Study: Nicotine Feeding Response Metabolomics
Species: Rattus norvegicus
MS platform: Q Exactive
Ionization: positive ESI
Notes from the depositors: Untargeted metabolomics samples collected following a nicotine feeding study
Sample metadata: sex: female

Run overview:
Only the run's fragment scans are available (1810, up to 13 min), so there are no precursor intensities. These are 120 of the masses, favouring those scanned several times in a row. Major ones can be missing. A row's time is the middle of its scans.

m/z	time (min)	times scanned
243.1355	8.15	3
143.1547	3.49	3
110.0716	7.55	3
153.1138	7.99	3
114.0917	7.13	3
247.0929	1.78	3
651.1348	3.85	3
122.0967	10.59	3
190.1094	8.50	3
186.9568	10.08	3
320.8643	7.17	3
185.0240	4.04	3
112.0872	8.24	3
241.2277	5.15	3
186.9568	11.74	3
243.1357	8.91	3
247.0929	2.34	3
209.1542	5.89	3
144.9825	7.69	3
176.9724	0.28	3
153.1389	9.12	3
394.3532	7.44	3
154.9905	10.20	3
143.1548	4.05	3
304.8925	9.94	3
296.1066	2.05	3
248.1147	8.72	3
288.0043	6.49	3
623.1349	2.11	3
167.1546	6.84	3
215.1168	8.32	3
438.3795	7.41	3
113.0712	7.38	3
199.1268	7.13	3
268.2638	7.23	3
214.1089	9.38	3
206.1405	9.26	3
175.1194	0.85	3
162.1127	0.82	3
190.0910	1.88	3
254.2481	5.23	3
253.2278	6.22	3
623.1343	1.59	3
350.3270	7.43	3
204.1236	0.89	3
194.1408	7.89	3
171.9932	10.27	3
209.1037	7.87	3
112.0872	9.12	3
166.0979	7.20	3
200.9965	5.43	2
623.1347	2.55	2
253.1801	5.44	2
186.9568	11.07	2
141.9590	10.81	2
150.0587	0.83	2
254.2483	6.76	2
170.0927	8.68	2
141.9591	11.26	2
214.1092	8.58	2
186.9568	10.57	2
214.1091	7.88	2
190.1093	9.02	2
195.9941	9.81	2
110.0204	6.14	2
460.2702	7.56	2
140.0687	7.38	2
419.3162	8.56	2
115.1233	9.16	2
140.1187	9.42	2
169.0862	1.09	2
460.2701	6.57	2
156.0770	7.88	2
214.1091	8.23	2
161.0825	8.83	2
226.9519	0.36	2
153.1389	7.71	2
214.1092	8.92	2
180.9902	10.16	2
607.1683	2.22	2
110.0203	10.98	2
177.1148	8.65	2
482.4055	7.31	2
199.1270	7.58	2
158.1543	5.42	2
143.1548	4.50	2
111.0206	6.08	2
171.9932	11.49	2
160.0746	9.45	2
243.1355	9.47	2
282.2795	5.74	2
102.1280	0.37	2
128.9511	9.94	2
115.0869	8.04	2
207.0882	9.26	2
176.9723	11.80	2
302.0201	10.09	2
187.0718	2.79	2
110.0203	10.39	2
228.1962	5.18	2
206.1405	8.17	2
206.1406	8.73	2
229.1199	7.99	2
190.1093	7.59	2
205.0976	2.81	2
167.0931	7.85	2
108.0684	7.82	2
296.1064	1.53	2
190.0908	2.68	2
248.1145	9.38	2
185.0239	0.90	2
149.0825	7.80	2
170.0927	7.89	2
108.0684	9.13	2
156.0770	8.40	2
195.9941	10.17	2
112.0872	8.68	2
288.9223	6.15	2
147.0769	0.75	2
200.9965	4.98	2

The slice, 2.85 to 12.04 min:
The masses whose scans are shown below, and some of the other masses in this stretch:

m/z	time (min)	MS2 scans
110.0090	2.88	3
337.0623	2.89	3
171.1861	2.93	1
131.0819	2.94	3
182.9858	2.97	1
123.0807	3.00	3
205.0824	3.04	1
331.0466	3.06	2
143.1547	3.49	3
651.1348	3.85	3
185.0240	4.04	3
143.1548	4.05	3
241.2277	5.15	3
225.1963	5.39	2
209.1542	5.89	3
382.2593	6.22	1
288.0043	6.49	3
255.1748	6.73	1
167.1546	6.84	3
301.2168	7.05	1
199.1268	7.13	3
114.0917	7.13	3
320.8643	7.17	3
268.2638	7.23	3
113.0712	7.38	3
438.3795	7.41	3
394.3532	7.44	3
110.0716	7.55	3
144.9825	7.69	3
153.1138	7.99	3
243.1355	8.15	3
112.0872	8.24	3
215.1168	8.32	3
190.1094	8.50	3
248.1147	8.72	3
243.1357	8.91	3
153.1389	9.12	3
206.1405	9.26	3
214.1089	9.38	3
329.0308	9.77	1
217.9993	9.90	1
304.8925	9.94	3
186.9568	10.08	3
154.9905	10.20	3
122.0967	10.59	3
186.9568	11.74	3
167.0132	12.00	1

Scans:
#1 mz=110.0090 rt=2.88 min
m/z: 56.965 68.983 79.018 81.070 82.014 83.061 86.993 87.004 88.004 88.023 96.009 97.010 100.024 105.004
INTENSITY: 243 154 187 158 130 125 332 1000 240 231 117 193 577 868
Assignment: Probably not a sample metabolite as such: magnesium adduct ion, MgC3H4NO2+.

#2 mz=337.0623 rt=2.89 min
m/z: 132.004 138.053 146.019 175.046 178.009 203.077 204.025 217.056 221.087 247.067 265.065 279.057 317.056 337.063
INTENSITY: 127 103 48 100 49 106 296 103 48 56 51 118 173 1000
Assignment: Mass differences fit HF to 317.056.

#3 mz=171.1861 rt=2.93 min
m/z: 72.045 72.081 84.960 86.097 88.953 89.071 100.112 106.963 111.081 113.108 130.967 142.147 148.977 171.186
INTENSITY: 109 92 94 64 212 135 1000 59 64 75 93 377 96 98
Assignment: Ion C10H23N2+, likely [M+H]+ of C10H22N2; structure open.
Candidates for C10H22N2 [M+H]+, with the chance of each: N,N,N',N'-tetraethylethene-1,2-diamine, CCN(C=CN(CC)CC)CC: 0.15 | not listed: 0.85
Peaks: 72.081: C4H10N+ loss of C6H13N | 86.097: C5H12N+ loss of C5H11N | 100.112: C6H14N+ loss of C4H9N | 113.108: C6H13N2+ loss of C4H10 | 171.186: C10H23N2+ precursor

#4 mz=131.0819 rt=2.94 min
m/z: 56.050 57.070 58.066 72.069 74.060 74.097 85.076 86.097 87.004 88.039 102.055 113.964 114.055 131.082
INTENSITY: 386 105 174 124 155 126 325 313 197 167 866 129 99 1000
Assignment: Ion C5H11N2O2+, likely [M+H]+ of C5H10N2O2; structure open.
Candidates for C5H10N2O2 [M+H]+, with the chance of each: 2-imidazolidin-1-ylacetic acid, O=C(O)CN1CCNC1: 0.26 | not listed: 0.74
Peaks: 56.050: C3H6N+ loss of C2H5NO2 | 57.070: C4H9+ loss of CH2N2O2 | 58.066: C3H8N+ loss of C2H3NO2 | 74.060: C3H8NO+ loss of C2H3NO | 85.076: C4H9N2+ loss of CH2O2 | 88.039: C3H6NO2+ loss of C2H5N | 102.055: C4H8NO2+ loss of CH3N | 114.055: C5H8NO2+ loss of NH3 | 131.082: C5H11N2O2+ precursor

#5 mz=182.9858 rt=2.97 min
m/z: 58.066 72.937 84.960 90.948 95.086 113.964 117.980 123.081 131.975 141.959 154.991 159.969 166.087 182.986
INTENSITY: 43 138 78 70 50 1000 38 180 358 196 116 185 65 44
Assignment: Likely inorganic or metal-containing ion.

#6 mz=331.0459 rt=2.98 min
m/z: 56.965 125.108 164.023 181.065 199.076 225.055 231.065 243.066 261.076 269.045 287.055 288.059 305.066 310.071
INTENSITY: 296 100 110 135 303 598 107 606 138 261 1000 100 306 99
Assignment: Candidate ion formulas, none certain: C16H11O8+, score 0.76. If C16H11O8+: fragment formulas: 287.055 C15H11O6+, 269.045 C15H9O5+, 243.066 C14H11O4+, 231.065 C13H11O4+, 225.055 C14H9O3+, 199.076 C13H11O2+, 181.065 C13H9O+. Mass differences fit CO2 to 287.055.

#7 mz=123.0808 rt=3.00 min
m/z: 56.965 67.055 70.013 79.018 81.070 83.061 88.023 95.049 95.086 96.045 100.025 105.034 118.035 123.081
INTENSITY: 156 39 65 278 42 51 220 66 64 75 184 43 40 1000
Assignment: The ion is C8H11O+. May be an in-source fragment.

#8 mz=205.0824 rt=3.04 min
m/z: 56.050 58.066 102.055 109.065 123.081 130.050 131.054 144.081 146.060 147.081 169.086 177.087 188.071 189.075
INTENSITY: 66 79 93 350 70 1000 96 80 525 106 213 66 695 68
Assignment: Tentative composition C7H13N2O5+. This spectrum alone may not be enough to confirm it. Some main peaks are unassigned, so the spectrum may be mixed.

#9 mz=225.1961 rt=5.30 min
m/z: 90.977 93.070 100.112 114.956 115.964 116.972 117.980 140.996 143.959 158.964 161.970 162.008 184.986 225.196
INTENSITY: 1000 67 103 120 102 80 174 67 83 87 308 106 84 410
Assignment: Tentative composition C13H25N2O+. This spectrum alone may not be enough to confirm it. Some main peaks are unassigned, so the spectrum may be mixed.

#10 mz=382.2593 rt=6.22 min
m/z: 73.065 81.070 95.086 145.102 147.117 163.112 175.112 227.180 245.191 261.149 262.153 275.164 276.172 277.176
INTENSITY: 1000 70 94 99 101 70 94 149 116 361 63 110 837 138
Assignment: Tentative composition C21H36NO5+.
Peaks: 73.065: C4H9O+ | 81.070: C6H9+ | 95.086: C7H11+ | 145.102: C11H13+ | 147.117: C11H15+ | 163.112: C11H15O+ | 175.112: C12H15O+ | 245.191: C17H25O+ | 276.172: C17H24O3+•

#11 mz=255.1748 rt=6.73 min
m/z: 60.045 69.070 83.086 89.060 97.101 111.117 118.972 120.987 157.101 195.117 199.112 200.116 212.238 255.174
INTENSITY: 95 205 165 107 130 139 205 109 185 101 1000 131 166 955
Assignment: Ion C18H23O+, likely [M+H]+ of C18H22O; structure open.
Peaks: 69.070: C5H9+ | 83.086: C6H11+ | 97.101: C7H13+ | 111.117: C8H15+ | 157.101: C12H13+ loss of C6H10O | 195.117: C15H15+ loss of C3H8O | 199.112: C14H15O+ loss of C4H8 | 255.174: C18H23O+ precursor

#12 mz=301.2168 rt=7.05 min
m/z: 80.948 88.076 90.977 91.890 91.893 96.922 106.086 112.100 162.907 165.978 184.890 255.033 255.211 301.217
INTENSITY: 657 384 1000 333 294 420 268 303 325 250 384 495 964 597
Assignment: Mass differences fit CH2O2 to 255.211. Low-mass fragments fit 88.076 C4H10NO+.

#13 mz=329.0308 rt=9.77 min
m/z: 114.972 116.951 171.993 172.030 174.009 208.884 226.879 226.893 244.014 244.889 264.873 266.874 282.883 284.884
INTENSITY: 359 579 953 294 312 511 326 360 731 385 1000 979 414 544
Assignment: Likely inorganic or metal-containing ion.

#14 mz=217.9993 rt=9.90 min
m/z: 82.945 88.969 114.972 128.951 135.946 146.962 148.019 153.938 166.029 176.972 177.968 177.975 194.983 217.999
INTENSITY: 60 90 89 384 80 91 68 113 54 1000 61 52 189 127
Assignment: Likely inorganic or metal-containing ion.

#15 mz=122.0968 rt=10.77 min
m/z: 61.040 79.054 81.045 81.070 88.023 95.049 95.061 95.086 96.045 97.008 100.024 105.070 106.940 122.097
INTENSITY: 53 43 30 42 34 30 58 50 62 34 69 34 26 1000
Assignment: Tentative composition C8H12N+.

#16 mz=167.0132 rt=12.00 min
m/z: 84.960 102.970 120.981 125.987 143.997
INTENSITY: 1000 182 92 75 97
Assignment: Likely inorganic or metal-containing ion.

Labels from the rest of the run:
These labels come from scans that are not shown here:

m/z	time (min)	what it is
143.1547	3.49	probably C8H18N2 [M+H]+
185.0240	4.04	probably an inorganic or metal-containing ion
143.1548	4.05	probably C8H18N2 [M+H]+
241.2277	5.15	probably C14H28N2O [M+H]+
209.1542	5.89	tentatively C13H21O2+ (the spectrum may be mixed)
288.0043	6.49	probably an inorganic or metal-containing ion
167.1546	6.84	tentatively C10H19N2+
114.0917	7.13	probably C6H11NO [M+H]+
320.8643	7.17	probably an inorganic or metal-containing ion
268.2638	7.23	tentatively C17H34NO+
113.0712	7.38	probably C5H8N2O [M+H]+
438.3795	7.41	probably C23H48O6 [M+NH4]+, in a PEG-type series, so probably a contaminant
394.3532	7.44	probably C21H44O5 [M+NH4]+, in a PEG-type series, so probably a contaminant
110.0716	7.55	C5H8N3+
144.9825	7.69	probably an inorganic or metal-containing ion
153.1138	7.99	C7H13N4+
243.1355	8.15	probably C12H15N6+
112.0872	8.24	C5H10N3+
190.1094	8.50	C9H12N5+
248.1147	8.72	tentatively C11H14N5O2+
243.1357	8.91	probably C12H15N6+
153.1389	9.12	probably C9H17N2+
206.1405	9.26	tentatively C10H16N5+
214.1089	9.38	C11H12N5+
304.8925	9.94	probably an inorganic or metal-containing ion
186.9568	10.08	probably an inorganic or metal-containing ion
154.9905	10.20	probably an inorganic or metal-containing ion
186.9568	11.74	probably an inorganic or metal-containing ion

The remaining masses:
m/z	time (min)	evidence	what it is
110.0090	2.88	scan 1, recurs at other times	probably a magnesium adduct ion (perhaps background, or a peak's tail)
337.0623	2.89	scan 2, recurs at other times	unknown (perhaps background, or a peak's tail)
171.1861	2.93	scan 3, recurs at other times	probably C10H22N2 [M+H]+ (perhaps background, or a peak's tail)
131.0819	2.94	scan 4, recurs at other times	probably C5H10N2O2 [M+H]+ (perhaps background, or a peak's tail)
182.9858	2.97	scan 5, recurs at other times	probably an inorganic or metal-containing ion (perhaps background, or a peak's tail)
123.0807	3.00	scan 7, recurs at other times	probably C8H11O+ (perhaps background, or a peak's tail)
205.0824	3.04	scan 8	tentatively C7H13N2O5+ (the spectrum may be mixed)
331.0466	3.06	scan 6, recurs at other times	unknown (perhaps background, or a peak's tail)
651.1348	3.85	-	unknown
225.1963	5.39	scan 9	tentatively C13H25N2O+ (the spectrum may be mixed)
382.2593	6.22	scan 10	tentatively C21H36NO5+
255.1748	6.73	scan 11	probably C18H22O [M+H]+
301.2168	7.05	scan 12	unknown
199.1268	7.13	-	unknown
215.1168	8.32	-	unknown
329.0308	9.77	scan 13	probably an inorganic or metal-containing ion
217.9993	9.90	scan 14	probably an inorganic or metal-containing ion
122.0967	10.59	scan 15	tentatively C8H12N+
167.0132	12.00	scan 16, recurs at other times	probably an inorganic or metal-containing ion (perhaps background, or a peak's tail)